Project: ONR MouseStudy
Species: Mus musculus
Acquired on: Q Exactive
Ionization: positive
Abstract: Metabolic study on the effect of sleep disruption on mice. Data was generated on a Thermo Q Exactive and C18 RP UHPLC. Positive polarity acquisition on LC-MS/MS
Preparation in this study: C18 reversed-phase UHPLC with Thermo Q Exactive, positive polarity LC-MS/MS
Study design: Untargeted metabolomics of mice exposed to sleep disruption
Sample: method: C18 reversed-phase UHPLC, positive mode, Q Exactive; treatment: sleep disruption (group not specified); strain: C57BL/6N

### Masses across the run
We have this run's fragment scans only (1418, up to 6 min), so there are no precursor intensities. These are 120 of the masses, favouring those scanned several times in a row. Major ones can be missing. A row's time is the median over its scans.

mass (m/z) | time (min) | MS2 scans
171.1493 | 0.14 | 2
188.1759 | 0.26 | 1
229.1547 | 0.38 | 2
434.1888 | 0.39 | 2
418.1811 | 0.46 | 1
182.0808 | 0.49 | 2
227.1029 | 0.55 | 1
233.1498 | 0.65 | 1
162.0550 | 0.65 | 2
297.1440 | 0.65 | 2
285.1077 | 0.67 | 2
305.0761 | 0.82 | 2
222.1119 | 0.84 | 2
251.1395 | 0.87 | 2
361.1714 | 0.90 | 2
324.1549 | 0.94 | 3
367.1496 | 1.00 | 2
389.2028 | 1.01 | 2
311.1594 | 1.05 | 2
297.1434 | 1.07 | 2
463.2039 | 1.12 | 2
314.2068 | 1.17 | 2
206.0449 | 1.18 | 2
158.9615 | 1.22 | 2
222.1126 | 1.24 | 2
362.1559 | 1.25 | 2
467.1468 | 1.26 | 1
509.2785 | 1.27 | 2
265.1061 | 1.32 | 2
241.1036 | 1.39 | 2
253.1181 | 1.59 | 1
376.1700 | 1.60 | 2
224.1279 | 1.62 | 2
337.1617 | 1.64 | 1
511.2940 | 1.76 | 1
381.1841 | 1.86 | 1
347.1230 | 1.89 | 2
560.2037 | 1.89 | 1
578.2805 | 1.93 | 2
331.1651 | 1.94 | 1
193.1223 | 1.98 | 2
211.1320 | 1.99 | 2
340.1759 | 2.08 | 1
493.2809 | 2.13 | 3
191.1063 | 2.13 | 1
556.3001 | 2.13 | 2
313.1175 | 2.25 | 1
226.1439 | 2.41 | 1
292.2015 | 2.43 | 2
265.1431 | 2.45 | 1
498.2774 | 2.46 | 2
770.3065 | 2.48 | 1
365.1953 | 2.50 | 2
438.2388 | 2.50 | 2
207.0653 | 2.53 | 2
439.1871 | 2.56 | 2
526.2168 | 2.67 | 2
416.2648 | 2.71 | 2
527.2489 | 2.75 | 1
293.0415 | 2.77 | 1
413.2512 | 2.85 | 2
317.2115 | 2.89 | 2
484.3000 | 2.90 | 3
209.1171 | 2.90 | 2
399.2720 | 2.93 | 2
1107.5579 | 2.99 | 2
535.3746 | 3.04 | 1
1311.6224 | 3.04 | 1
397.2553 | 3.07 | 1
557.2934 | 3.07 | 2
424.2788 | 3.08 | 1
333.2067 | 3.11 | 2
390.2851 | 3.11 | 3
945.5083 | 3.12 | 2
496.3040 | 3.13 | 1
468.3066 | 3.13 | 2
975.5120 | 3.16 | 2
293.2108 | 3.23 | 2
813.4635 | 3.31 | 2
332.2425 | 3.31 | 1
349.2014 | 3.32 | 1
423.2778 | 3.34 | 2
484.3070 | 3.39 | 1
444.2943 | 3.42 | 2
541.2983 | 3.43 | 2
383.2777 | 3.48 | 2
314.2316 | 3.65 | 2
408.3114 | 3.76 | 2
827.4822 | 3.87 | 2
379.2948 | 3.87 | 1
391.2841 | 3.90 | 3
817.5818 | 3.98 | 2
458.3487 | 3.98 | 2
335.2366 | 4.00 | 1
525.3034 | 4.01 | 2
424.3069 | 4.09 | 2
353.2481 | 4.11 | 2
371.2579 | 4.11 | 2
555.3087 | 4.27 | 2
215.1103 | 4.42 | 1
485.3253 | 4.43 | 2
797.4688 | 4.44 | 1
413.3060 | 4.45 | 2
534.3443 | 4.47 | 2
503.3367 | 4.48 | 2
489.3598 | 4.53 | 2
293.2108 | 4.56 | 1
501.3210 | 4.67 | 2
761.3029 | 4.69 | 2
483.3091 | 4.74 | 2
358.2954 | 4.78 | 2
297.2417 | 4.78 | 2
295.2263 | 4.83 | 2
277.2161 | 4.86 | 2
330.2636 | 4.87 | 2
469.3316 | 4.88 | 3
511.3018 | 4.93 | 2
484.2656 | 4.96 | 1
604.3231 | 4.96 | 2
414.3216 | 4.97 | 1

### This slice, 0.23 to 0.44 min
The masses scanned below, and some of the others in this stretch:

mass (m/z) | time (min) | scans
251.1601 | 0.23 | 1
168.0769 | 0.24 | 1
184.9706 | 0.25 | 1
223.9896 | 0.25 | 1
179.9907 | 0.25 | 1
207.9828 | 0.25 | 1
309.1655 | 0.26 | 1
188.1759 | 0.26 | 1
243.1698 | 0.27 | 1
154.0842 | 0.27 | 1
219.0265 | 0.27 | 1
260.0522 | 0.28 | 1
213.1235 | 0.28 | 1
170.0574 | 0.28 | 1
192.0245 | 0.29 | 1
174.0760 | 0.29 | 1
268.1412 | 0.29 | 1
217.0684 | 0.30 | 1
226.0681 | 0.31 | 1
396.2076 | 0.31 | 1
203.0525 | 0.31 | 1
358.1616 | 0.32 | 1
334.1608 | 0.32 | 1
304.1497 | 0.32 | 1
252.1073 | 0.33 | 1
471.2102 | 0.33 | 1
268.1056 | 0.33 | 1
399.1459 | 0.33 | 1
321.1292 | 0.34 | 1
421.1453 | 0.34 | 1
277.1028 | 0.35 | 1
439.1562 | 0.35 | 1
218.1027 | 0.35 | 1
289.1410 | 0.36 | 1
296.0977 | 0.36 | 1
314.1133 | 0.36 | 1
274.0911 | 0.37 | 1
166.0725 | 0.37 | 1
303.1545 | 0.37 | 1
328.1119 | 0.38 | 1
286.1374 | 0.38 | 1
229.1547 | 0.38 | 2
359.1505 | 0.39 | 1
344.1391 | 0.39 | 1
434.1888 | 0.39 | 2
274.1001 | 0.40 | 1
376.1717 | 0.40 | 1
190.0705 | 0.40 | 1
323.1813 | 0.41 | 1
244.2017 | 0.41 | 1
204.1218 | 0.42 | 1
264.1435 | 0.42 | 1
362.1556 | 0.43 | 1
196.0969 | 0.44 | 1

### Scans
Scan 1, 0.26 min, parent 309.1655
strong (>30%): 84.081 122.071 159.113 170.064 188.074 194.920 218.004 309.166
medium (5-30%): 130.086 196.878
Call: Composition C12H25N2O7+; not identified further. A better scan would help confirm this.

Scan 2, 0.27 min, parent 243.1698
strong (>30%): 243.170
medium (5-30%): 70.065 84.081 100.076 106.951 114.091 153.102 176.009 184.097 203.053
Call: Composition C12H23N2O3+; not identified further. (p = 0.91).
Peak formulas, by exact mass:
243.170: precursor
184.097: C9H14NO3+
153.102: C8H13N2O+
114.091: C6H12NO+
100.076: C5H10NO+
84.081: C5H10N+
70.065: C4H8N+

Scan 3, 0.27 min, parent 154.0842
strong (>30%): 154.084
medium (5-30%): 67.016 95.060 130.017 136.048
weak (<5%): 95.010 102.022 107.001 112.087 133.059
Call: Tentative composition C6H13NNaO2+. The call may need more than this one scan. (p = 0.77).
Ranked candidates for C6H13NO2 [M+Na]+:
Leucine, CC(C)CC(N)C(=O)O (0.15)
Alanine betaine, CC(C(=O)[O-])[N+](C)(C)C (0.06)
something else (0.79)
Peak formulas, by exact mass:
154.084: precursor
95.010: C3H4NaO2+
67.016: C2H4NaO+

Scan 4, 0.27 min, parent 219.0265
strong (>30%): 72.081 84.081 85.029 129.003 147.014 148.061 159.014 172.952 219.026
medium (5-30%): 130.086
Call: Fragments with one fitting formula: 85.029 C4H5O2+.

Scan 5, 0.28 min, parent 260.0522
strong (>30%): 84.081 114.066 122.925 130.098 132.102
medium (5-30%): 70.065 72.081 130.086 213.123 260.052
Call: Tentative composition C6H15NO8P+. A better scan would help confirm this. (p = 0.75).
Ranked candidates for C6H14NO8P [M+H]+:
Glucosamine-1P, NC1C(OP(=O)(O)O)OC(CO)C(O)C1O (0.06)
NC1OC(COP(=O)(O)O)C(O)C(O)C1O (0.04)
something else (0.90)
Peak formulas, by exact mass:
260.052: precursor
130.086: C6H12NO2+
84.081: C5H10N+
72.081: C4H10N+
70.065: C4H8N+

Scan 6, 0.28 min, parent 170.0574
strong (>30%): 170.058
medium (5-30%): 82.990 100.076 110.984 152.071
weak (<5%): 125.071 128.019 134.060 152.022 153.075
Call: Tentative composition C4H13NO4P+. The call may need more than this one scan. (p = 0.81).
Peak formulas, by exact mass:
170.058: precursor
110.984: CH4O4P+
82.990: H4O3P+

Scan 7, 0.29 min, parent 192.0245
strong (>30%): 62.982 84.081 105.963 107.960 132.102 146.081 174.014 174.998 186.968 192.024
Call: Losses from the precursor: NH3 to 174.998, H2O to 174.014, C5H7NO3 to 62.982.

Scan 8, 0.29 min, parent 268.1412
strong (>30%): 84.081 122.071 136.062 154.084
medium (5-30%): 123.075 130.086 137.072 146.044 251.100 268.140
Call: Tentative composition C11H18N5O3+. A better scan would help confirm this. (p = 0.76).
Peak formulas, by exact mass:
268.140: precursor
154.084: C6H10N4O+•
136.062: C5H6N5+
130.086: C6H12NO2+
122.071: C6H8N3+
84.081: C5H10N+

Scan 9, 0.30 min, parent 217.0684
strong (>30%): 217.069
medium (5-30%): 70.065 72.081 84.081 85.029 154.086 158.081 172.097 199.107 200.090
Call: Fragments with one fitting formula: 70.065 C4H8N+. Possible markers: 70.065 (proline immonium).

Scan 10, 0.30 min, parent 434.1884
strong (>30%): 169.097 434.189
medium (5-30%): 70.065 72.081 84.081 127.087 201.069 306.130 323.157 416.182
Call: C17H32N5O4S2+; most likely C17H31N5O4S2 as [M+H]+. No structure assigned. (p = 0.85). Likely class: Carboxylic acids and derivatives.
Peak formulas, by exact mass:
434.189: precursor
323.157: C12H27N4O2S2+
306.130: C12H24N3O2S2+
169.097: C8H13N2O2+
127.087: C6H11N2O+
84.081: C5H10N+
72.081: C4H10N+
70.065: C4H8N+

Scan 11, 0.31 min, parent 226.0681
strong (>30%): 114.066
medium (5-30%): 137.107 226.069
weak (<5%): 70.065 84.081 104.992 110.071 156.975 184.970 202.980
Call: Composition C8H13NNaO5+; not identified further. This ion alone may not settle the call.

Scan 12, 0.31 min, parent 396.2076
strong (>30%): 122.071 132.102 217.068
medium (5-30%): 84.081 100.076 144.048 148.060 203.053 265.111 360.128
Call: Fragments with one fitting formula: 84.081 C5H10N+.

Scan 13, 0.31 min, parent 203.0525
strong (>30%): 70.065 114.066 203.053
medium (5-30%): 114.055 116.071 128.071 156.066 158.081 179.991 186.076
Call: No confident match or formula.

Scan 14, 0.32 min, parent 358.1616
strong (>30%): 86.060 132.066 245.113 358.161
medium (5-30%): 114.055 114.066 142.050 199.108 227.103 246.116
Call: C15H24N3O7+; most likely C15H23N3O7 as [M+H]+. No structure assigned. (p = 1.00).
Ranked candidates for C15H23N3O7 [M+H]+:
O=C(O)C1CC(O)CN1C(=O)C1CC(O)CN1C(=O)C1CC(O)CN1 (0.23)
CCC(=O)NCC(=O)N1CC(O)CC1C(=O)N1CC(O)CC1C(=O)O (in silico) (0.04)
something else (0.73)
Peak formulas, by exact mass:
358.161: precursor
245.113: C10H17N2O5+
227.103: C10H15N2O4+
199.108: C9H15N2O3+
142.050: C6H8NO3+
132.066: C5H10NO3+
114.066: C4H8N3O+
114.055: C5H8NO2+
86.060: C4H8NO+

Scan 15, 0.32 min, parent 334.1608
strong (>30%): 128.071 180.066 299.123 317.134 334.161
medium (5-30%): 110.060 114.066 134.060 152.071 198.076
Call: C13H24N3O7+; most likely C13H23N3O7 as [M+H]+. No structure assigned. A better scan would help confirm this. (p = 0.71).
Peak formulas, by exact mass:
334.161: precursor
317.134: C13H21N2O7+
299.123: C13H19N2O6+
198.076: C9H12NO4+
180.066: C9H10NO3+
152.071: C8H10NO2+
134.060: C8H8NO+
128.071: C6H10NO2+
114.066: C4H8N3O+
110.060: C6H8NO+

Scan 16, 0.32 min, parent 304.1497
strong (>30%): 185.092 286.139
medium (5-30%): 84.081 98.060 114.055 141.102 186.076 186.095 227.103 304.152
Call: Likely Nicotianamine, NC(CCNC(CCN1CCC1C(=O)O)C(=O)O)C(=O)O (C12H21N3O6, [M+H]+). (p = 0.74).
Ranked candidates for C12H21N3O6 [M+H]+:
Nicotianamine, NC(CCNC(CCN1CCC1C(=O)O)C(=O)O)C(=O)O (0.74)
something else (0.26)
Peak formulas, by exact mass:
304.152: precursor
286.139: C12H20N3O5+
227.103: C10H15N2O4+
186.076: C8H12NO4+
185.092: C8H13N2O3+
141.102: C7H13N2O+
114.055: C5H8NO2+
98.060: C5H8NO+
84.081: C5H10N+

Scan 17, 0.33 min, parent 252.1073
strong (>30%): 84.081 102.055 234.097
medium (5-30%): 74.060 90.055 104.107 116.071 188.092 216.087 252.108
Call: Composition C9H18NO7+; not identified further. This ion alone may not settle the call. (p = 0.97).
Peak formulas, by exact mass:
252.108: precursor
234.097: C9H16NO6+
216.087: C9H14NO5+
188.092: C8H14NO4+
116.071: C5H10NO2+
104.107: C5H14NO+
102.055: C4H8NO2+
90.055: C3H8NO2+
84.081: C5H10N+
74.060: C3H8NO+

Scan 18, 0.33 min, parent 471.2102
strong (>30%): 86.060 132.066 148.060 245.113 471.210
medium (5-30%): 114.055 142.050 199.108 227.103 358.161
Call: Fragments with one fitting formula: 142.050 C6H8NO3+, 132.066 C5H10NO3+, 114.055 C5H8NO2+, 86.060 C4H8NO+.

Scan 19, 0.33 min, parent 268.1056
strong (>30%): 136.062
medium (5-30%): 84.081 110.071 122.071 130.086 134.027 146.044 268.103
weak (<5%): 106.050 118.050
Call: Tentative composition C10H14N5O4+. A better scan would help confirm this. (p = 0.56).
Ranked candidates for C10H13N5O4 [M+H]+:
2'-Deoxyguanosine, N=c1nc(O)c2ncn(C3CC(O)C(CO)O3)c2[nH]1 (0.11)
Nc1nc(=O)c2ncn(C3OC(CO)CC3O)c2[nH]1 (0.04)
O=c1[nH]c(NC2CC(O)C(CO)O2)nc2nc[nH]c12 (0.03)
something else (0.82)
Peak formulas, by exact mass:
268.103: precursor
136.062: C5H6N5+
130.086: C6H12NO2+
122.071: C6H8N3+
118.050: C4H8NO3+
110.071: C5H8N3+
106.050: C3H8NO3+
84.081: C5H10N+

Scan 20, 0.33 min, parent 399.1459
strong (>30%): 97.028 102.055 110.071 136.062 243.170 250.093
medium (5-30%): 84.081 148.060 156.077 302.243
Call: Tentative composition C15H23N6O5S+. (p = 0.88).
Peak formulas, by exact mass:
250.093: C10H12N5O3+
243.170: C12H23N2O3+
156.077: C6H10N3O2+
148.060: C5H10NO4+
136.062: C5H6N5+
110.071: C5H8N3+
102.055: C4H8NO2+
97.028: C5H5O2+
84.081: C5H10N+

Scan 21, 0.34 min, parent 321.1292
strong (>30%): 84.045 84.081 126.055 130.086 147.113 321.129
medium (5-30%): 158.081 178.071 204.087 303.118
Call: C12H21N2O8+; most likely C12H20N2O8 as [M+H]+. No structure assigned. (p = 0.98).
Peak formulas, by exact mass:
321.129: precursor
303.118: C12H19N2O7+
204.087: C8H14NO5+
178.071: C6H12NO5+
158.081: C7H12NO3+
147.113: C6H15N2O2+
130.086: C6H12NO2+
126.055: C6H8NO2+
84.081: C5H10N+
84.045: C4H6NO+

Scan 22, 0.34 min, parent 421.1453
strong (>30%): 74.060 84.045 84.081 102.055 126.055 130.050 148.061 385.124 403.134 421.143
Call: Tentative composition C16H25N2O11+. (p = 0.70).
Peak formulas, by exact mass:
421.143: precursor
403.134: C16H23N2O10+
385.124: C16H21N2O9+
148.061: C5H10NO4+
130.050: C5H8NO3+
126.055: C6H8NO2+
102.055: C4H8NO2+
84.081: C5H10N+
84.045: C4H6NO+
74.060: C3H8NO+

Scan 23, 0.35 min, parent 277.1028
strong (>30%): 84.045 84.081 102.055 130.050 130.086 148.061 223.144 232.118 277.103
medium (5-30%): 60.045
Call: [M+H]+ of C10H16N2O7; best candidate, uncertain: .gamma.-Glutamyl-L-glutamic Acid, NC(CCC(=O)NC(CCC(=O)O)C(=O)O)C(=O)O. (p = 0.51).
Ranked candidates for C10H16N2O7 [M+H]+:
.gamma.-Glutamyl-L-glutamic Acid, NC(CCC(=O)NC(CCC(=O)O)C(=O)O)C(=O)O (0.51)
Glu-glu, NC(CCC(=O)O)C(=O)NC(CCC(=O)O)C(=O)O (0.09)
something else (0.40)
Peak formulas, by exact mass:
277.103: precursor
148.061: C5H10NO4+
130.086: C6H12NO2+
130.050: C5H8NO3+
102.055: C4H8NO2+
84.081: C5H10N+
84.045: C4H6NO+
60.045: C2H6NO+

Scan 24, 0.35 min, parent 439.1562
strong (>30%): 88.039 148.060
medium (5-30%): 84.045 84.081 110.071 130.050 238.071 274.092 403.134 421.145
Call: Tentative composition C16H27N2O12+. (p = 0.50).
Peak formulas, by exact mass:
421.145: C16H25N2O11+
403.134: C16H23N2O10+
274.092: C11H16NO7+
238.071: C11H12NO5+
148.060: C5H10NO4+
130.050: C5H8NO3+
88.039: C3H6NO2+
84.081: C5H10N+
84.045: C4H6NO+

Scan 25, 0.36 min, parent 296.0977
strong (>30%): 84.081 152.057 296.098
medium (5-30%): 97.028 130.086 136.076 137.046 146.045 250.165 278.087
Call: C10H18NO9+; most likely C10H17NO9 as [M+H]+. No structure assigned. A better scan would help confirm this. (p = 0.93).
Ranked candidates for C10H17NO9 [M+H]+:
O=C(O)CC(NCC1(O)OC(CO)C(O)C1O)C(=O)O (0.10)
O=C(O)CC(NCC(=O)C(O)C(O)C(O)CO)C(=O)O (0.05)
something else (0.85)
Peak formulas, by exact mass:
296.098: precursor
278.087: C10H16NO8+
146.045: C5H8NO4+
136.076: C8H10NO+
130.086: C6H12NO2+
97.028: C5H5O2+
84.081: C5H10N+

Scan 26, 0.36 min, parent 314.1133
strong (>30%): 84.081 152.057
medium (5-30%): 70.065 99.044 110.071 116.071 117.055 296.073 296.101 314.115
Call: Fragments with one fitting formula: 117.055 C5H9O3+, 116.071 C5H10NO2+, 84.081 C5H10N+, 70.065 C4H8N+. Possible markers: 84.081 (lysine or pipecolate immonium), 70.065 (proline immonium).

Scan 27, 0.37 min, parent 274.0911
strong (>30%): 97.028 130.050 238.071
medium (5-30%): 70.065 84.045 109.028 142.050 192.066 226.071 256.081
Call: Composition C11H16NO7+; not identified further. (p = 0.99). Likely class: Carboxylic acids and derivatives.
Peak formulas, by exact mass:
256.081: C11H14NO6+
238.071: C11H12NO5+
226.071: C10H12NO5+
192.066: C10H10NO3+
142.050: C6H8NO3+
130.050: C5H8NO3+
109.028: C6H5O2+
97.028: C5H5O2+
84.045: C4H6NO+
70.065: C4H8N+

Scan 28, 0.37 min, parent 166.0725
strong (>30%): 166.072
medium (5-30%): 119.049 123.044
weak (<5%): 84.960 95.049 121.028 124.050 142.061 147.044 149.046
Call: Tentative composition C6H8N5O+.

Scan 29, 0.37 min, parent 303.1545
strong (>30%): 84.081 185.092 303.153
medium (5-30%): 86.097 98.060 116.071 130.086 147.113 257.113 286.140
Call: Losses from the precursor: C2H6O to 257.113. Fragments with one fitting formula: 147.113 C6H15N2O2+, 116.071 C5H10NO2+, 86.097 C5H12N+, 84.081 C5H10N+. Possible markers: 86.097 (leucine or isoleucine immonium), 84.081 (lysine or pipecolate immonium). Candidate ion formulas, none certain: C13H23N2O6+ 0.48.

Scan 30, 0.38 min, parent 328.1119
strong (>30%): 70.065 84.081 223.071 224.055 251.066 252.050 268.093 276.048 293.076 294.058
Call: Reads as metal adduct ion. (p = 0.56)

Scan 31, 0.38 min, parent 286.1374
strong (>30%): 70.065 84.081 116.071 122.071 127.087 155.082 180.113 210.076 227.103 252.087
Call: Fragments with one fitting formula: 116.071 C5H10NO2+, 84.081 C5H10N+, 70.065 C4H8N+. Possible markers: 84.081 (lysine or pipecolate immonium), 70.065 (proline immonium).

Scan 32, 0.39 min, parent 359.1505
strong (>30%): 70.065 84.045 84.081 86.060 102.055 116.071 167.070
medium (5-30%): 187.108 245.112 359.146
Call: Fragments with one fitting formula: 116.071 C5H10NO2+, 102.055 C4H8NO2+, 86.060 C4H8NO+, 84.081 C5H10N+, 84.045 C4H6NO+, 70.065 C4H8N+. Possible markers: 84.081 (lysine or pipecolate immonium), 84.045 (glutamate or glutamine fragment), 70.065 (proline immonium).

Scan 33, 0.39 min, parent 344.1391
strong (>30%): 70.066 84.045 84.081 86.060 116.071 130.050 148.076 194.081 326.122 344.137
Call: Fragments with one fitting formula: 130.050 C5H8NO3+, 116.071 C5H10NO2+, 86.060 C4H8NO+, 84.081 C5H10N+, 84.045 C4H6NO+, 70.066 C4H8N+. Possible markers: 84.081 (lysine or pipecolate immonium), 84.045 (glutamate or glutamine fragment), 70.066 (proline immonium).

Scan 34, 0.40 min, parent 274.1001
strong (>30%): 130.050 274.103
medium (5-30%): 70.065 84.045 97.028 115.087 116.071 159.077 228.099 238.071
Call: Fragments with one fitting formula: 159.077 C6H11N2O3+, 130.050 C5H8NO3+, 116.071 C5H10NO2+, 115.087 C5H11N2O+, 84.045 C4H6NO+, 70.065 C4H8N+. Possible markers: 84.045 (glutamate or glutamine fragment), 70.065 (proline immonium).

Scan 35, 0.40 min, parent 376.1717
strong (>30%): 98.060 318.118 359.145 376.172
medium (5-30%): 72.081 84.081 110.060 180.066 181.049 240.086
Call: C15H26N3O8+; most likely C15H22N2O8 as [M+NH4]+. No structure assigned. (p = 0.81).
Peak formulas, by exact mass:
376.172: precursor
359.145: C15H23N2O8+
318.118: C13H20NO8+
240.086: C11H14NO5+
181.049: C9H9O4+
180.066: C9H10NO3+
110.060: C6H8NO+
98.060: C5H8NO+
84.081: C5H10N+
72.081: C4H10N+

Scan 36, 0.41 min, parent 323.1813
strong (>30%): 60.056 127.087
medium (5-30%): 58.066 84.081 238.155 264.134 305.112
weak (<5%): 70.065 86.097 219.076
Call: Tentative composition C14H23N6O3+. (p = 0.58).
Peak formulas, by exact mass:
264.134: C13H18N3O3+
238.155: C12H20N3O2+
219.076: C11H11N2O3+
127.087: C6H11N2O+
86.097: C5H12N+
84.081: C5H10N+
58.066: C3H8N+

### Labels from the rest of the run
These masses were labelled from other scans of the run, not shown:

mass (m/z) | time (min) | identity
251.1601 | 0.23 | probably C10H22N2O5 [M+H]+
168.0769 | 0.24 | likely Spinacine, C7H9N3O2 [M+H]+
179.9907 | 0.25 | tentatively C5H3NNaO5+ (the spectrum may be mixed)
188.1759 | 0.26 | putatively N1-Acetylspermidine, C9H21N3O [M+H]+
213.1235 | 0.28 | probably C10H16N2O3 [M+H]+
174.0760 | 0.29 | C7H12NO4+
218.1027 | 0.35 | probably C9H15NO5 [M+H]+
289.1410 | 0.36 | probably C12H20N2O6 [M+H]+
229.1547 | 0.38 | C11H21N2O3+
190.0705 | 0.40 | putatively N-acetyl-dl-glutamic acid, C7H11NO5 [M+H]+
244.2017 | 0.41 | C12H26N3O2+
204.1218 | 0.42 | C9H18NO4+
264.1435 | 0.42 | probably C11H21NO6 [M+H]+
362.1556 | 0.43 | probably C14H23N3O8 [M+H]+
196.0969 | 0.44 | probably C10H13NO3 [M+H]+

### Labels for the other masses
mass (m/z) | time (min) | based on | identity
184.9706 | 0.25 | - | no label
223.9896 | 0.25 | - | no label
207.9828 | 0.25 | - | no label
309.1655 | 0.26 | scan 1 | probably C12H25N2O7+
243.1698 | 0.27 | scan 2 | C12H23N2O3+
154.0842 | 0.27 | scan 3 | tentatively C6H13NNaO2+
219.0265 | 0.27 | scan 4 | no label
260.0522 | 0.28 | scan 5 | tentatively C6H15NO8P+
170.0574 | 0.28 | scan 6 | tentatively C4H13NO4P+
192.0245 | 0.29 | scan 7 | no label
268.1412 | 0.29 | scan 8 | tentatively C11H18N5O3+
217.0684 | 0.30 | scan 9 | no label
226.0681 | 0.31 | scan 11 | probably C8H13NNaO5+
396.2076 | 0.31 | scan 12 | no label
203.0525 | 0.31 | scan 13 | no label
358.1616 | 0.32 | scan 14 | probably C15H23N3O7 [M+H]+
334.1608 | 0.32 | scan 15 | probably C13H23N3O7 [M+H]+
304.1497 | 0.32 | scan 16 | likely Nicotianamine, C12H21N3O6 [M+H]+
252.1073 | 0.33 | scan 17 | probably C9H18NO7+
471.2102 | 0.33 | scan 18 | no label
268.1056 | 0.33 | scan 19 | tentatively C10H14N5O4+
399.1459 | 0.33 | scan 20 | tentatively C15H23N6O5S+
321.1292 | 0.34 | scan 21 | probably C12H20N2O8 [M+H]+
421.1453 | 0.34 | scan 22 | tentatively C16H25N2O11+
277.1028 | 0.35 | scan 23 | tentatively .gamma.-Glutamyl-L-glutamic Acid, C10H16N2O7 [M+H]+
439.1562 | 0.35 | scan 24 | tentatively C16H27N2O12+
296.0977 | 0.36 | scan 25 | probably C10H17NO9 [M+H]+
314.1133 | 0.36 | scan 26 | no label
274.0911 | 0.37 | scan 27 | C11H16NO7+
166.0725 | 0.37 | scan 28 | tentatively C6H8N5O+
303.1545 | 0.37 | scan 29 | no label
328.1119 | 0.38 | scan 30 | probably a metal adduct ion
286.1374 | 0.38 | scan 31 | no label
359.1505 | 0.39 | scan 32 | no label
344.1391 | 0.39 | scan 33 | no label
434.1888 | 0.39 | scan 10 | probably C17H31N5O4S2 [M+H]+
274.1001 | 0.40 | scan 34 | no label
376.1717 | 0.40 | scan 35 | probably C15H22N2O8 [M+NH4]+
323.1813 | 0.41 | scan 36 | tentatively C14H23N6O3+